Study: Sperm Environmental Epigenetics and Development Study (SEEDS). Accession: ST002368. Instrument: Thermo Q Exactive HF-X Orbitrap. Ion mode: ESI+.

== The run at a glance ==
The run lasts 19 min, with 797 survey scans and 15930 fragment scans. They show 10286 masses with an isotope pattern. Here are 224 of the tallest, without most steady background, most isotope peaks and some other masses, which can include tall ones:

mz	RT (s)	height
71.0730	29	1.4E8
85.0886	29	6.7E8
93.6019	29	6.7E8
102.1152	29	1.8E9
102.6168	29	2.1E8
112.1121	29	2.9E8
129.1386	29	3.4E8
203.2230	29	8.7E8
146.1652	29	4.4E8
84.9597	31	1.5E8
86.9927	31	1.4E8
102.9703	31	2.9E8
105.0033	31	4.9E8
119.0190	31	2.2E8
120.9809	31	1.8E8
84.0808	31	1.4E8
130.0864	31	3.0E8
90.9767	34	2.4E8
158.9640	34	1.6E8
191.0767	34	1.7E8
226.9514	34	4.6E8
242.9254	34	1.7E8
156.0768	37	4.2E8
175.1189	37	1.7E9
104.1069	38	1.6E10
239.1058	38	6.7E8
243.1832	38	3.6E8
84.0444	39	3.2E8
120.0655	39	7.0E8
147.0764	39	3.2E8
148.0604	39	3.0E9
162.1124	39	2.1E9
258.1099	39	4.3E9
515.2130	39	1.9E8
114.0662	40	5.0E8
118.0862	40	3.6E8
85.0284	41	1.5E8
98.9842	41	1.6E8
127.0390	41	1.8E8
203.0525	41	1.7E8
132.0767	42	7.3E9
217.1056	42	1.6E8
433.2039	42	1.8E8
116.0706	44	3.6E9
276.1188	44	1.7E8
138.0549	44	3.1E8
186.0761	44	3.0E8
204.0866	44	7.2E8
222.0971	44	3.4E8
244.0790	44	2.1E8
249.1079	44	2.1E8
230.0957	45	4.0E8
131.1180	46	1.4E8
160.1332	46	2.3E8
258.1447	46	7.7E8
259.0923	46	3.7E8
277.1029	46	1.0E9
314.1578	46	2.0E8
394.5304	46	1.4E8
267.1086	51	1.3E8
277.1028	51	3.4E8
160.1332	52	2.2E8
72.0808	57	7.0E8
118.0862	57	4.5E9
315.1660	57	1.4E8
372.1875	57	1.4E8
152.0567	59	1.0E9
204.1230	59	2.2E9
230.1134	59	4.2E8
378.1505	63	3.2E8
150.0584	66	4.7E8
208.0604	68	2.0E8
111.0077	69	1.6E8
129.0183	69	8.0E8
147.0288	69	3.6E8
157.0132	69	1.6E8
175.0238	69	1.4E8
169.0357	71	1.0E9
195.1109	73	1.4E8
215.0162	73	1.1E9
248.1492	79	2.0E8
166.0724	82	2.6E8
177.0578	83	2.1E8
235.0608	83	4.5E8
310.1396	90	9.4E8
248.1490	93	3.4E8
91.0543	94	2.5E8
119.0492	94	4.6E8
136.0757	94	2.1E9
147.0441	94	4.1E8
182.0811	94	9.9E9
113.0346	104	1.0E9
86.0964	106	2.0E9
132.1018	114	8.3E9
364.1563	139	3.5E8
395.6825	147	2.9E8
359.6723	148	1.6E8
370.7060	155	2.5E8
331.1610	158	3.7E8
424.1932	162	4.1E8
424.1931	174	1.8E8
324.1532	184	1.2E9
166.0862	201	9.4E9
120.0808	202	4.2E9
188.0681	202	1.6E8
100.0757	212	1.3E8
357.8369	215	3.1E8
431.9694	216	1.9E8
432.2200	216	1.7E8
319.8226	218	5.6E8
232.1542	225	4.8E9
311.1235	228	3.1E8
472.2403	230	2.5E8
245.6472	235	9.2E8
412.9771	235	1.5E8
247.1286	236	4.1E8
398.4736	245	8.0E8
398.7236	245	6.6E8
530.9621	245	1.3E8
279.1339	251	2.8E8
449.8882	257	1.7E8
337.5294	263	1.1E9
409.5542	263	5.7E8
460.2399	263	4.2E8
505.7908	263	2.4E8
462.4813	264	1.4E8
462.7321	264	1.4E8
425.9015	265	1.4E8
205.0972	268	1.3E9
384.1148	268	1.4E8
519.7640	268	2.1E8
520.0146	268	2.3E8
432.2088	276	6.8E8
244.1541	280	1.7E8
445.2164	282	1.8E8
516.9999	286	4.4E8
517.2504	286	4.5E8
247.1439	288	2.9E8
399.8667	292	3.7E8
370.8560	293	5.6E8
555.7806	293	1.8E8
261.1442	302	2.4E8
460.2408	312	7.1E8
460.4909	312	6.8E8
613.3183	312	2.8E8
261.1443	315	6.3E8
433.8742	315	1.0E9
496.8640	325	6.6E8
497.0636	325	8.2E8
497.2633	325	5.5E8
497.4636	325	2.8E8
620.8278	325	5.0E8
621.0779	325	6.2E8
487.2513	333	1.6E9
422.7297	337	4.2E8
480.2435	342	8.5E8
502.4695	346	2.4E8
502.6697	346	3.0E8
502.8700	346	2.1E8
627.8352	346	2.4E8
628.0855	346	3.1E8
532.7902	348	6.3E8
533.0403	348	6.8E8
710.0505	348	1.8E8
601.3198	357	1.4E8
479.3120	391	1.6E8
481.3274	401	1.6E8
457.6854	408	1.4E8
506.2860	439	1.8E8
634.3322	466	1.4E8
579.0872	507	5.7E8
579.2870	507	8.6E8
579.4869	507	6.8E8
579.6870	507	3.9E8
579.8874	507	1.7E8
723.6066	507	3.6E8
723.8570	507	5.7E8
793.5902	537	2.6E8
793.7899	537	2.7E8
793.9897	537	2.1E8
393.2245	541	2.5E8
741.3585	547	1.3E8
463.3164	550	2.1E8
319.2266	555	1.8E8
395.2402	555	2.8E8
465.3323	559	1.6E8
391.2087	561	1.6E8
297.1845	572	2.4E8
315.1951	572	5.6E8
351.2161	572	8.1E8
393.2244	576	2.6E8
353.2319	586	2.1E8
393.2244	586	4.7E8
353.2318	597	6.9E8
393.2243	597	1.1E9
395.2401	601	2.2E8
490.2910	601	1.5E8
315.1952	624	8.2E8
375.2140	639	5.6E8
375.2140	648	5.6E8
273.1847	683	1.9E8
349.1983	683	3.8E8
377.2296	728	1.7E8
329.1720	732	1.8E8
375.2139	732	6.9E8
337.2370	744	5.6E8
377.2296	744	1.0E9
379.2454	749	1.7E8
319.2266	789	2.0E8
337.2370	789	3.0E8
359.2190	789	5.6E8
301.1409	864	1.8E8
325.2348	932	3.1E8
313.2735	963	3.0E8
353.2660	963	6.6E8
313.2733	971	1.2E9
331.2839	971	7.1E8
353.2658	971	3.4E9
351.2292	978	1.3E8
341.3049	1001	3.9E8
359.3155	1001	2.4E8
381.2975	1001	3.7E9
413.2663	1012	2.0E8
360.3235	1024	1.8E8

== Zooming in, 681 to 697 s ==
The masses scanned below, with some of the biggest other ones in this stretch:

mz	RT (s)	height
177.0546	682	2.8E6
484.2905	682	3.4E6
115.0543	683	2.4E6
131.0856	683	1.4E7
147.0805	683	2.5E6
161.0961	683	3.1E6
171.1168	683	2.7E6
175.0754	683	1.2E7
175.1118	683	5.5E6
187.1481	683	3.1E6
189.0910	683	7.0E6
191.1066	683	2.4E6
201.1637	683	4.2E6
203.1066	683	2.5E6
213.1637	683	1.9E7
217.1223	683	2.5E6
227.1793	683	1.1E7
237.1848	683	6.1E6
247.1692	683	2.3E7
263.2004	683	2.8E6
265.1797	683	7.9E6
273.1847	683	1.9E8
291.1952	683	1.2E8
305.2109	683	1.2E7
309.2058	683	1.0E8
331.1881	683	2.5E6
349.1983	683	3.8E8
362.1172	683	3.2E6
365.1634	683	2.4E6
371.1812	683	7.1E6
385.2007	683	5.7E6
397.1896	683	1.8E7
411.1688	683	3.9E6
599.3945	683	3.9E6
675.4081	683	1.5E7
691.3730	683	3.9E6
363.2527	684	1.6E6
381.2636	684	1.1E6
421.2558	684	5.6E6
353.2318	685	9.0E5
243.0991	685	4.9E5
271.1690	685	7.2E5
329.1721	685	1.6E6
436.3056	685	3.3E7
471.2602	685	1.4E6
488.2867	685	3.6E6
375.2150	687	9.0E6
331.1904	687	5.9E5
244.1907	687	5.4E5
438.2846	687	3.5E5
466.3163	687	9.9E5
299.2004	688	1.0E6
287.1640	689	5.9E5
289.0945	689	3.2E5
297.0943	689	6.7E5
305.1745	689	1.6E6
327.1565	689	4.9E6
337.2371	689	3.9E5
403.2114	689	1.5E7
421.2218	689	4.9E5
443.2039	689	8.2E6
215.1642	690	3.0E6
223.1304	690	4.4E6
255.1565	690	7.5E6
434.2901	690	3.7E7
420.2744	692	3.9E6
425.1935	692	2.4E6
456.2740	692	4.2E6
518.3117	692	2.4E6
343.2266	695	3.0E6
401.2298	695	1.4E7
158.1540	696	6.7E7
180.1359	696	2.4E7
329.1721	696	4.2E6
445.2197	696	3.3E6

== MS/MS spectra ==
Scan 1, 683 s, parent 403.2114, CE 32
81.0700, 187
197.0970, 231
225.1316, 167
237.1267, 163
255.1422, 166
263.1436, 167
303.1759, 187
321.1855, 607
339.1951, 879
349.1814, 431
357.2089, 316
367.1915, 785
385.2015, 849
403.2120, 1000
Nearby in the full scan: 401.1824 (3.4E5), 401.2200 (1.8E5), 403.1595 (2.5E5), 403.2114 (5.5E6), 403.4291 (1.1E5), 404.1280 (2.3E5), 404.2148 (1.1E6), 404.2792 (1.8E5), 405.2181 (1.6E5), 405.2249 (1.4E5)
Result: The ion is C23H31O6+. Estimated probability 0.99.
Peaks:
  m/z 81.0700 C6H9+
  m/z 197.0970 C14H13O+
  m/z 237.1267 C17H17O+
  m/z 321.1855 C22H25O2+
  m/z 339.1951 C22H27O3+ (loss of CH2O2 + H2O)
  m/z 367.1915 C23H27O4+ (loss of 2 H2O)
  m/z 385.2015 C23H29O5+ (loss of H2O)
  m/z 403.2120 precursor

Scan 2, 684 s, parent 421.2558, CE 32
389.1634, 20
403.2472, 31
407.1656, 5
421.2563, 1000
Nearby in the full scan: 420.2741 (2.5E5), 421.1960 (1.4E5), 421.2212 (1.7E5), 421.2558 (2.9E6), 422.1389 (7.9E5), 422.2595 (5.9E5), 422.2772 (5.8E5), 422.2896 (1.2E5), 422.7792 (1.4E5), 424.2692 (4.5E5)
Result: Ion formula probably C22H38NaO6+. A better scan would help confirm this. Estimated probability 0.77.
Peaks:
  m/z 403.2472 C22H36NaO5+ (loss of H2O)
  m/z 421.2563 precursor

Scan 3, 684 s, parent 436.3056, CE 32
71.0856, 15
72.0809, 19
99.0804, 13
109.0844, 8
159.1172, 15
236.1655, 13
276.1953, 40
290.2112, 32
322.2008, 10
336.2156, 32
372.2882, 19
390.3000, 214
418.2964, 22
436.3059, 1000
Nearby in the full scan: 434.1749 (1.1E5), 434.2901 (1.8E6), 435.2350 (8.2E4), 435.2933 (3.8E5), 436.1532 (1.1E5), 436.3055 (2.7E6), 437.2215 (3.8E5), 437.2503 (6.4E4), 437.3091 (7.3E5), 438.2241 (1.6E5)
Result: The ion is C25H42NO5+. Estimated probability 0.99.
Peaks:
  m/z 71.0856 C5H11+
  m/z 72.0809 C4H10N+
  m/z 99.0804 C6H11O+
  m/z 159.1172 C12H15+
  m/z 236.1655 C14H22NO2+
  m/z 276.1953 C17H26NO2+
  m/z 290.2112 C18H28NO2+
  m/z 322.2008 C18H28NO4+
  m/z 390.3000 C24H40NO3+ (loss of CH2O2)
  m/z 418.2964 C25H40NO4+ (loss of H2O)
  m/z 436.3059 precursor

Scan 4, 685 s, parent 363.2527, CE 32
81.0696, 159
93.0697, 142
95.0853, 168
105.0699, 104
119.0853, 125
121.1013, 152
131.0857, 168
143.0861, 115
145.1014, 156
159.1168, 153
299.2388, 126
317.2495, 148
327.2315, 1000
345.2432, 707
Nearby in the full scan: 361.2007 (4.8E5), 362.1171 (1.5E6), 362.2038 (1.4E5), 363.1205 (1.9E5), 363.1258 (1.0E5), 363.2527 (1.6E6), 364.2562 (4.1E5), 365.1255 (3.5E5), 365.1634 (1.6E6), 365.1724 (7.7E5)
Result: The ion is C22H35O4+. Estimated probability 1.00.
Peaks:
  m/z 81.0696 C6H9+
  m/z 93.0697 C7H9+
  m/z 95.0853 C7H11+
  m/z 105.0699 C8H9+
  m/z 119.0853 C9H11+
  m/z 121.1013 C9H13+
  m/z 131.0857 C10H11+
  m/z 143.0861 C11H11+
  m/z 145.1014 C11H13+
  m/z 159.1168 C12H15+
  m/z 327.2315 C22H31O2+ (loss of 2 H2O)
  m/z 345.2432 C22H33O3+ (loss of H2O)

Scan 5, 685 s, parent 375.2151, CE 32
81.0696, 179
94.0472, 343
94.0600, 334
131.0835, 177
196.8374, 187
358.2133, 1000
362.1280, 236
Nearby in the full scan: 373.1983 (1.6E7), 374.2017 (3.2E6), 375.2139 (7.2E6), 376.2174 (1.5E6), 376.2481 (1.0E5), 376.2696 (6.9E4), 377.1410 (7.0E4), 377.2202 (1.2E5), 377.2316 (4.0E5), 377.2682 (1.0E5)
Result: The ion is C20H32NaO5+. A better scan would help confirm this.

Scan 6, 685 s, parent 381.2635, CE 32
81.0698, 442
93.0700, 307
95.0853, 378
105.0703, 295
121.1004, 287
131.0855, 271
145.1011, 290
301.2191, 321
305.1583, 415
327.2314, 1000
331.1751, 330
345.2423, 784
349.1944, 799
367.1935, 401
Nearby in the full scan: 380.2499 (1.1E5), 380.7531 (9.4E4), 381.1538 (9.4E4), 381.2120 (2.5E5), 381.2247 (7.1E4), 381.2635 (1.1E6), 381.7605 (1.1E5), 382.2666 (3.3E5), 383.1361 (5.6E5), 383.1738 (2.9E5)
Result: Neutral losses: 2 H2O to 345.2423, 3 H2O to 327.2314. Low-mass fragments fit 145.1011 C11H13+, 131.0855 C10H11+, 105.0703 C8H9+, 95.0853 C7H11+, 93.0700 C7H9+, 81.0698 C6H9+. No formula scored well. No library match.

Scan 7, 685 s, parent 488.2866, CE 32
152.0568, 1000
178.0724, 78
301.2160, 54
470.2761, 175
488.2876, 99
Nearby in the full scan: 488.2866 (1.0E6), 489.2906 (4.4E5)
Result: Ion C25H38N5O5+, likely [M+H]+ of C25H37N5O5; structure open. Estimated probability 0.78.
Peaks:
  m/z 152.0568 C5H6N5O+
  m/z 178.0724 C7H8N5O+
  m/z 301.2160 C20H29O2+
  m/z 470.2761 C25H36N5O4+ (loss of H2O)
  m/z 488.2876 precursor
Candidates for C25H37N5O5 [M+H]+, with the chance of each:
  0.21 CCCCCC(O)C=CC1C(O)CC(=O)C1CCCCCCC(=O)Nc1nc2[nH]cnc2c(=O)[nH]1 (in silico)
  0.79 not listed

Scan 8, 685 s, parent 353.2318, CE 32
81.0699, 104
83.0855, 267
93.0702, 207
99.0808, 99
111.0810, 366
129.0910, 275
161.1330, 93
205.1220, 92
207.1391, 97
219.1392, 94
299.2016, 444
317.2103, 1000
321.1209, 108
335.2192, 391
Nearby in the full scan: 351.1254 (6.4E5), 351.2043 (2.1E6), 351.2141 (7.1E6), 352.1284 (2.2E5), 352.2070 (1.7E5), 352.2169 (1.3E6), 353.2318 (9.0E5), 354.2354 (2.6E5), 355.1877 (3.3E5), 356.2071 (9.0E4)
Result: The ion is C20H33O5+. Estimated probability 0.99.
Peaks:
  m/z 81.0699 C6H9+
  m/z 83.0855 C6H11+
  m/z 93.0702 C7H9+
  m/z 99.0808 C6H11O+
  m/z 111.0810 C7H11O+
  m/z 129.0910 C7H13O2+
  m/z 161.1330 C12H17+
  m/z 205.1220 C13H17O2+
  m/z 299.2016 C20H27O2+ (loss of 3 H2O)
  m/z 317.2103 C20H29O3+ (loss of 2 H2O)

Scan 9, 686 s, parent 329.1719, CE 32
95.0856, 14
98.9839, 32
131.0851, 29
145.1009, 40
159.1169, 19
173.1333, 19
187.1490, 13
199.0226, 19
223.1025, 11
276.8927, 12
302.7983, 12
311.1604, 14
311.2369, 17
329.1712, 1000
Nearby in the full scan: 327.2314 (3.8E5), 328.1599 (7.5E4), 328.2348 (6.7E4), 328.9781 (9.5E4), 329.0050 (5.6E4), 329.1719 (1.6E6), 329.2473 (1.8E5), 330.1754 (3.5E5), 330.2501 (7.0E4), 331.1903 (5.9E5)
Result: Ion formula probably C18H26NaO4+. Estimated probability 0.56.
Peaks:
  m/z 95.0856 C7H11+
  m/z 131.0851 C10H11+
  m/z 145.1009 C11H13+
  m/z 159.1169 C12H15+
  m/z 173.1333 C13H17+
  m/z 187.1490 C14H19+
  m/z 329.1712 precursor

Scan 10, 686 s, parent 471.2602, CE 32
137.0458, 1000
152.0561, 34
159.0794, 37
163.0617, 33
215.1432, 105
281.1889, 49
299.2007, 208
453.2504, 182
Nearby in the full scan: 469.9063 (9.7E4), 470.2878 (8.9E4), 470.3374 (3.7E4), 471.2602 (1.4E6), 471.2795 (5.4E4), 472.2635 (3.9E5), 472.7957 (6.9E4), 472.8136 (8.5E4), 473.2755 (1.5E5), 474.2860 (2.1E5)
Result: Ion formula probably C25H35N4O5+. Estimated probability 0.73. Likely class: Fatty Acyls.
Peaks:
  m/z 137.0458 C5H5N4O+
  m/z 215.1432 C15H19O+
  m/z 299.2007 C20H27O2+
  m/z 453.2504 C25H33N4O4+ (loss of H2O)

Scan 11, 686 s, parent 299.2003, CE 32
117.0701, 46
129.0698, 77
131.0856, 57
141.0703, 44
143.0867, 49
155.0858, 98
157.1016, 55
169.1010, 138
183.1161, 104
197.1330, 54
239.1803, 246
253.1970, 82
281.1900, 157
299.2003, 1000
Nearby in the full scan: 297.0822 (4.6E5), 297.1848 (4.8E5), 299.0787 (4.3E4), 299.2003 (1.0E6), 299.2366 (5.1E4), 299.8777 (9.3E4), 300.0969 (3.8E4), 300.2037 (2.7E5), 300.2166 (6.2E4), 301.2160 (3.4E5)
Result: The ion is C20H27O2+. Estimated probability 1.00.
Peaks:
  m/z 117.0701 C9H9+
  m/z 129.0698 C10H9+
  m/z 131.0856 C10H11+
  m/z 141.0703 C11H9+
  m/z 155.0858 C12H11+
  m/z 157.1016 C12H13+
  m/z 169.1010 C13H13+
  m/z 183.1161 C14H15+
  m/z 197.1330 C15H17+
  m/z 239.1803 C18H23+ (loss of C2H4O2)
  m/z 281.1900 C20H25O+ (loss of H2O)
  m/z 299.2003 precursor

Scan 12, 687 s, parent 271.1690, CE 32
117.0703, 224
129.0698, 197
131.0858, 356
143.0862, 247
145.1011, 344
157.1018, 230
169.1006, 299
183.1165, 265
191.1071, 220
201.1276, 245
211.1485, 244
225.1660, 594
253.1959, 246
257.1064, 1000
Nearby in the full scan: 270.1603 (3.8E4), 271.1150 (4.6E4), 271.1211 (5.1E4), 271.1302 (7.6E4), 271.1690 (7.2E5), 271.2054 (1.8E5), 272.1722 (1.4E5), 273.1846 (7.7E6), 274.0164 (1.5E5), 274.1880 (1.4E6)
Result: Neutral losses: C2H4O2 to 211.1485. Low-mass fragments fit 157.1018 C12H13+, 145.1011 C11H13+, 143.0862 C11H11+, 131.0858 C10H11+, 129.0698 C10H9+, 117.0703 C9H9+. No formula scored well. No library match.

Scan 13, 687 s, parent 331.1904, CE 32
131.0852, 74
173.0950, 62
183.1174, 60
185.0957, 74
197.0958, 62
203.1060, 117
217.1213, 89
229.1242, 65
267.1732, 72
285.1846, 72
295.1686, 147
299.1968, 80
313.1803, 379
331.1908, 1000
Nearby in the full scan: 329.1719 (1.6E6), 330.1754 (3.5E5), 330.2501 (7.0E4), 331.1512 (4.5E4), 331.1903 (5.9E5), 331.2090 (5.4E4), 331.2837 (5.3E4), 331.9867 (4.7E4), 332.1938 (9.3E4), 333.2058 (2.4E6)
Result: The ion is C20H27O4+. Estimated probability 0.99.
Peaks:
  m/z 131.0852 C10H11+
  m/z 183.1174 C14H15+
  m/z 185.0957 C13H13O+
  m/z 197.0958 C14H13O+
  m/z 203.1060 C13H15O2+
  m/z 285.1846 C19H25O2+ (loss of CH2O2)
  m/z 295.1686 C20H23O2+ (loss of 2 H2O)
  m/z 313.1803 C20H25O3+ (loss of H2O)
  m/z 331.1908 precursor

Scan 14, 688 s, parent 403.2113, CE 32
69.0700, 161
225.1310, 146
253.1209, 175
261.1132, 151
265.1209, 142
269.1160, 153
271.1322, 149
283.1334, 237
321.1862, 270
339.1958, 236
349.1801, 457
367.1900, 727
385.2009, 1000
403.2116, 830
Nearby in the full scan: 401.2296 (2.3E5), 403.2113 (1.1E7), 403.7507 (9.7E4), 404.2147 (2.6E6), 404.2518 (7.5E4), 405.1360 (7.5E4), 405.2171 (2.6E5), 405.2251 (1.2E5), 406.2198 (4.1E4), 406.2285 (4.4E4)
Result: The ion is C23H31O6+. Estimated probability 0.99.
Peaks:
  m/z 69.0700 C5H9+
  m/z 261.1132 C15H17O4+
  m/z 271.1322 C17H19O3+
  m/z 283.1334 C18H19O3+
  m/z 321.1862 C22H25O2+
  m/z 339.1958 C22H27O3+ (loss of CH2O2 + H2O)
  m/z 349.1801 C23H25O3+ (loss of 3 H2O)
  m/z 367.1900 C23H27O4+ (loss of 2 H2O)
  m/z 385.2009 C23H29O5+ (loss of H2O)
  m/z 403.2116 precursor

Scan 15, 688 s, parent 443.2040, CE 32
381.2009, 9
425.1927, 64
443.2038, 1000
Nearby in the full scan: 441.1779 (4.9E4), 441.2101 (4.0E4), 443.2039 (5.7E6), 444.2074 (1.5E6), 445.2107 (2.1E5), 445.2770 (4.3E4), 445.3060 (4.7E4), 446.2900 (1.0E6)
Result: The ion is C23H32NaO7+. Estimated probability 0.95.
Peaks:
  m/z 425.1927 C23H30NaO6+ (loss of H2O)
  m/z 443.2038 precursor

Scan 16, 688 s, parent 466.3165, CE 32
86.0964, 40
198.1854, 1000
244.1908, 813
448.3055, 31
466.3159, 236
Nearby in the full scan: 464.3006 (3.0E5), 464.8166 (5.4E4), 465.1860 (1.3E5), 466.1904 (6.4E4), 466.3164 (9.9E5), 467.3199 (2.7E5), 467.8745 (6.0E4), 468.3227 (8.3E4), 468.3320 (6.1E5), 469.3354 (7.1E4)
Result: Ion formula probably C26H44NO6+. Estimated probability 0.53.
Peaks:
  m/z 86.0964 C5H12N+
  m/z 198.1854 C12H24NO+
  m/z 244.1908 C13H26NO3+
  m/z 466.3159 precursor

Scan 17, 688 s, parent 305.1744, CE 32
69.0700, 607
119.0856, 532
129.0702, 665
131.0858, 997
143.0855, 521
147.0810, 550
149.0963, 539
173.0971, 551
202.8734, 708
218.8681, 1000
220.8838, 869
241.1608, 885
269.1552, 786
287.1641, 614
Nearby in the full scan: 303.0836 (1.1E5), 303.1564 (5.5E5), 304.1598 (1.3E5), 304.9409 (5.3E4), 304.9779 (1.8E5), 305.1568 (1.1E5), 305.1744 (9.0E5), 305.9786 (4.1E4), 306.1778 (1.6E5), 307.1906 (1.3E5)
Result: The ion is C18H25O4+. Estimated probability 1.00.
Peaks:
  m/z 69.0700 C5H9+
  m/z 119.0856 C9H11+
  m/z 129.0702 C10H9+
  m/z 131.0858 C10H11+
  m/z 143.0855 C11H11+
  m/z 147.0810 C10H11O+
  m/z 149.0963 C10H13O+
  m/z 173.0971 C12H13O+
  m/z 287.1641 C18H23O3+ (loss of H2O)

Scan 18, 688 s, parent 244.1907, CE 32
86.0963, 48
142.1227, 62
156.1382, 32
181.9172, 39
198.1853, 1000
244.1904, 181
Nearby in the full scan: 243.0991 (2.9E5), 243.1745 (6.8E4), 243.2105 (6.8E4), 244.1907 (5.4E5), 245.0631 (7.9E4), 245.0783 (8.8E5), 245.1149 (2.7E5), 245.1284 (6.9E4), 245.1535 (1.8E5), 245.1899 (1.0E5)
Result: Elutes with scan 16, which has this ion among its fragments, so it may be a piece broken off in the ion source. Going by this scan only: Ion C13H26NO3+, likely [M+H]+ of C13H25NO3; structure open. Estimated probability 0.96. Likely class: Carboxylic acids and derivatives.
Peaks:
  m/z 86.0963 C5H12N+
  m/z 142.1227 C8H16NO+
  m/z 198.1853 C12H24NO+ (loss of CH2O2)
  m/z 244.1904 precursor

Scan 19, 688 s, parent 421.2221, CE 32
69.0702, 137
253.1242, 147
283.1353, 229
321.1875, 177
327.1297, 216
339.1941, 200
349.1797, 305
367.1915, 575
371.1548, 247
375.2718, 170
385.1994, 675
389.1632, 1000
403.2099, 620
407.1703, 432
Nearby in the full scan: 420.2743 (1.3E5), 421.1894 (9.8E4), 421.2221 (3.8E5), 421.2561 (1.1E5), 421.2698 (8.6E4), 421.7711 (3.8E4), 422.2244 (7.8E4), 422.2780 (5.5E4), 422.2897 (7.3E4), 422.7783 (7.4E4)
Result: Ion C23H33O7+, likely [M+H]+ of C23H32O7; structure open.

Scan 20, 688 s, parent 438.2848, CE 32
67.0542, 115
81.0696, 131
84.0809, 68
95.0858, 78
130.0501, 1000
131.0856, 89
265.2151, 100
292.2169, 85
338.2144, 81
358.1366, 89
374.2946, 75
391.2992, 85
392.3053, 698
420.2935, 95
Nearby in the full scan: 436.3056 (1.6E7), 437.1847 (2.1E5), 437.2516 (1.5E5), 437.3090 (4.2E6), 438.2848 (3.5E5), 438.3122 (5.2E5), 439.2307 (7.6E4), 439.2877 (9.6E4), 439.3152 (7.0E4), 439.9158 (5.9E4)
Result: Ion formula probably C24H40NO6+. Estimated probability 0.61. The spectrum may be mixed.
Peaks:
  m/z 67.0542 C5H7+
  m/z 81.0696 C6H9+
  m/z 84.0809 C5H10N+
  m/z 95.0858 C7H11+
  m/z 130.0501 C5H8NO3+
  m/z 131.0856 C10H11+

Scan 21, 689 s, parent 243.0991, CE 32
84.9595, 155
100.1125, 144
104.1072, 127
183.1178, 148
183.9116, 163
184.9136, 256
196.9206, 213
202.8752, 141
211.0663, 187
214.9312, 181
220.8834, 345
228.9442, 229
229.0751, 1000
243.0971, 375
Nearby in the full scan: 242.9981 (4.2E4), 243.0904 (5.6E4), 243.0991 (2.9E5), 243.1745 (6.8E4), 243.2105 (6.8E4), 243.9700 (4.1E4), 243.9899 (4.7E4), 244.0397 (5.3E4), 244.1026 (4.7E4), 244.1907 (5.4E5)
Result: Low-mass fragments fit 100.1125 C6H14N+. No formula scored well. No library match.

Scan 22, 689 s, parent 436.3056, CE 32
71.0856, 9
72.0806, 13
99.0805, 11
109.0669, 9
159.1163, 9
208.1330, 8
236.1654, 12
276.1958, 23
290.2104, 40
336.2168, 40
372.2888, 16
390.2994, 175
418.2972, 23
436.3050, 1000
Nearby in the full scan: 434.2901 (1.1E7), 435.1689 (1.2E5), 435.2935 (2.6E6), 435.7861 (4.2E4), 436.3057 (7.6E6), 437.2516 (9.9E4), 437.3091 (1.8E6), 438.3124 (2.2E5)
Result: The ion is C25H42NO5+. Estimated probability 0.99.
Peaks:
  m/z 71.0856 C5H11+
  m/z 72.0806 C4H10N+
  m/z 99.0805 C6H11O+
  m/z 159.1163 C12H15+
  m/z 208.1330 C12H18NO2+
  m/z 236.1654 C14H22NO2+
  m/z 276.1958 C17H26NO2+
  m/z 336.2168 C19H30NO4+
  m/z 372.2888 C24H38NO2+ (loss of CH2O2 + H2O)
  m/z 390.2994 C24H40NO3+ (loss of CH2O2)
  m/z 436.3050 precursor

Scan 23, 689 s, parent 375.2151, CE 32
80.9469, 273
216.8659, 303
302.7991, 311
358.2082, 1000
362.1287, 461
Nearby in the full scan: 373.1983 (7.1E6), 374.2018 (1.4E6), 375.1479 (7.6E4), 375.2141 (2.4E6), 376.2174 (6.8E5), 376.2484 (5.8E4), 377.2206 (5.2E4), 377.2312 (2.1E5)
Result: The ion is C20H32NaO5+. A better scan would help confirm this. Some main peaks are unassigned, so the spectrum may be mixed.

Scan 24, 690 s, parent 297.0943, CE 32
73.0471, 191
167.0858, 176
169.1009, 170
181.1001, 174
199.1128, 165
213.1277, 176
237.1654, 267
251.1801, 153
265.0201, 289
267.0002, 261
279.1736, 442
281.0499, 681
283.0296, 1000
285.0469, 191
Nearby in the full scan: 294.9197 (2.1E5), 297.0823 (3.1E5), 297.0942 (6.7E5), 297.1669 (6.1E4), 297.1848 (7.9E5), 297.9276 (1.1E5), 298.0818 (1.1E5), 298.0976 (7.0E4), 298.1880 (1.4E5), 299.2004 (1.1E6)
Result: Ion formula probably C12H18NaO7+. This spectrum alone may not be enough to confirm it. The spectrum may be mixed.

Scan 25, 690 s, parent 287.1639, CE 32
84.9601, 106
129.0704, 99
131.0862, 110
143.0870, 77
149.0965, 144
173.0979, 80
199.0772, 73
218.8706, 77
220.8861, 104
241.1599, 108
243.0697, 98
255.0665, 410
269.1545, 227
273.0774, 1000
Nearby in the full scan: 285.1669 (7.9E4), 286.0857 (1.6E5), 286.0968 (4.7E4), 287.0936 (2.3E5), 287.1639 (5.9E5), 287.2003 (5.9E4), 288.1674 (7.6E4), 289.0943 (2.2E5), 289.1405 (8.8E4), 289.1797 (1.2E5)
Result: Appears at about the same time as scan 17, which has this ion among its fragments, so it may be a piece formed before the scan. Going by this scan only: Ion formula probably C18H23O3+. A better scan would help confirm this. Some main peaks are unassigned, so the spectrum may be mixed.

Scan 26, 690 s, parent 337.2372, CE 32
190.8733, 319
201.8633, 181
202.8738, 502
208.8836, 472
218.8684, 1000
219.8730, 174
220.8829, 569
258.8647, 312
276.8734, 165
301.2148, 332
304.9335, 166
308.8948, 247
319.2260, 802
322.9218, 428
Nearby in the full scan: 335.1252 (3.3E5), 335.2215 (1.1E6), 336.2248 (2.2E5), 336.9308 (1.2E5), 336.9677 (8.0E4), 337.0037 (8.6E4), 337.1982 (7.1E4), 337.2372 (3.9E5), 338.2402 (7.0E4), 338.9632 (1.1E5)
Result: Ion C20H33O4+, likely [M+H]+ of C20H32O4; structure open. Some main peaks are unassigned, so the spectrum may be mixed. The spectrum may be mixed.

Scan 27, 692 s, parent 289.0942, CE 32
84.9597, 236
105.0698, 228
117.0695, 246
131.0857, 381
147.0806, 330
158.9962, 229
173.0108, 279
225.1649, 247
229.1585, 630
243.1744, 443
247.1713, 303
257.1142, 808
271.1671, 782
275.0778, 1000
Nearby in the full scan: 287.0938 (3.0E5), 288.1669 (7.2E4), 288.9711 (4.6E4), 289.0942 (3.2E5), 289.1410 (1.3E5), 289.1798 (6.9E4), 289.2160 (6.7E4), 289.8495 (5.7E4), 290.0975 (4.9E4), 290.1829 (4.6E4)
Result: Low-mass fragments fit 131.0857 C10H11+, 117.0695 C9H9+, 105.0698 C8H9+. No formula scored well. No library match.

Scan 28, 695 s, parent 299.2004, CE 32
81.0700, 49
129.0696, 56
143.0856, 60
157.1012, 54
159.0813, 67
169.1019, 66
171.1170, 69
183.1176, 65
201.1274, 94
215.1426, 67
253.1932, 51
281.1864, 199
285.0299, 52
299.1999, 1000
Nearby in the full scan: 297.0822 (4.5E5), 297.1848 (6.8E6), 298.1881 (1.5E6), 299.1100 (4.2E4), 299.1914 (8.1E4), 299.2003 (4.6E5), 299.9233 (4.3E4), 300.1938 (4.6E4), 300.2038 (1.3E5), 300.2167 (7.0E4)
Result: The ion is C20H27O2+. Estimated probability 1.00.
Peaks:
  m/z 81.0700 C6H9+
  m/z 129.0696 C10H9+
  m/z 143.0856 C11H11+
  m/z 157.1012 C12H13+
  m/z 159.0813 C11H11O+
  m/z 169.1019 C13H13+
  m/z 171.1170 C13H15+
  m/z 183.1176 C14H15+
  m/z 201.1274 C14H17O+ (loss of C6H10O)
  m/z 215.1426 C15H19O+ (loss of C5H8O)
  m/z 299.1999 precursor
Candidates for C20H30O4 [M+H-2H2O]+, with the chance of each:
  0.12 Prostaglandin J2, CCCCCC(O)C=CC1C(=O)C=CC1CC=CCCCC(=O)O
  0.88 not listed

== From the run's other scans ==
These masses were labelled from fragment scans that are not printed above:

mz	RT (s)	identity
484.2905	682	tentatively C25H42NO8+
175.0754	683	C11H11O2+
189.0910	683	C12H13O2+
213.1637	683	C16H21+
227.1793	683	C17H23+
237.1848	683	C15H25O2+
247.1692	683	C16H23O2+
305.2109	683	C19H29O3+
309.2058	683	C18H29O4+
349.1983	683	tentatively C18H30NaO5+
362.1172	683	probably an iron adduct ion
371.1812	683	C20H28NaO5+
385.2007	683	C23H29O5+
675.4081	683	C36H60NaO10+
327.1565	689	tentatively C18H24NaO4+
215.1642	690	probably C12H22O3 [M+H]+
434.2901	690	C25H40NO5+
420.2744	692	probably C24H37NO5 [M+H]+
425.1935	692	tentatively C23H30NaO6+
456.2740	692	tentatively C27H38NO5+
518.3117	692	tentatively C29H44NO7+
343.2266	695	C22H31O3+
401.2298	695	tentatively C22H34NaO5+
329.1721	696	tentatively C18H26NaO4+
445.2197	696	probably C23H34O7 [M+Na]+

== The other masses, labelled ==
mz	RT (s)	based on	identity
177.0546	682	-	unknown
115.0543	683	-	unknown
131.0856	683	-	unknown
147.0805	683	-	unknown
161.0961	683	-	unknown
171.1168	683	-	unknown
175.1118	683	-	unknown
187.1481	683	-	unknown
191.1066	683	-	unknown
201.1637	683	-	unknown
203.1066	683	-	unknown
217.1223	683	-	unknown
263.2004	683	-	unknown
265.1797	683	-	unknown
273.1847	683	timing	probably [M+H-2H2O]+ of the molecule that gives 309.2058 (C18H28O4)
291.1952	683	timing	probably [M+H-H2O]+ of the molecule that gives 309.2058 (C18H28O4)
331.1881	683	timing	probably [M+Na]+ of the molecule that gives 309.2058 (C18H28O4)
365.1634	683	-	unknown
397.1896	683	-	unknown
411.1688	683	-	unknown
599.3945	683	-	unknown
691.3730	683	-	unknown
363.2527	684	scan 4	C22H35O4+
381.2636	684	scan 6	unknown
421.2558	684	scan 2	tentatively C22H38NaO6+
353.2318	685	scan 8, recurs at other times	C20H33O5+ (perhaps background, or a peak's tail)
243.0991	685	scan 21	unknown
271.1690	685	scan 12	unknown
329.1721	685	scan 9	tentatively C18H26NaO4+
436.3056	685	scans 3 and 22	C25H42NO5+
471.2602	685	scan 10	tentatively C25H35N4O5+
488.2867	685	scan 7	probably C25H37N5O5 [M+H]+
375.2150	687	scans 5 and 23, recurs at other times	probably C20H32NaO5+ (perhaps background, or a peak's tail)
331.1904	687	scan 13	C20H27O4+
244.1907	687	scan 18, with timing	C13H26NO3+, probably an in-source fragment of the molecule that gives 466.3163 (tentatively C26H44NO6+)
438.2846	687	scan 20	tentatively C24H40NO6+ (the spectrum may be mixed)
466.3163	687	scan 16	tentatively C26H44NO6+
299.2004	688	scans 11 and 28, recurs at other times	C20H27O2+ (perhaps background, or a peak's tail)
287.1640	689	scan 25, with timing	C18H23O3+, probably an in-source fragment of the molecule that gives 305.1745 (C18H25O4+)
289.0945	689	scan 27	unknown
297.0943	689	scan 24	tentatively C12H18NaO7+ (the spectrum may be mixed)
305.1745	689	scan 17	C18H25O4+
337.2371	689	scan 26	probably C20H32O4 [M+H]+ (the spectrum may be mixed)
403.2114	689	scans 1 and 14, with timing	probably [M+H-H2O]+ of the molecule that gives 421.2218 (C23H32O7)
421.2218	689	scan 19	probably C23H32O7 [M+H]+
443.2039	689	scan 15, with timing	probably [M+Na]+ of the molecule that gives 421.2218 (C23H32O7)
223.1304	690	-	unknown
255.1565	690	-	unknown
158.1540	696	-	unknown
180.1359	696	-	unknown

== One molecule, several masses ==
- At 683 s, 4 masses probably come from one molecule, C18H28O4: 309.2058 [M+H]+, 331.1881 [M+Na]+, 291.1952 [M+H-H2O]+ and 273.1847 [M+H-2H2O]+.
- At 689 s, 3 masses probably come from one molecule, C23H32O7: 421.2218 [M+H]+, 443.2039 [M+Na]+ and 403.2114 [M+H-H2O]+.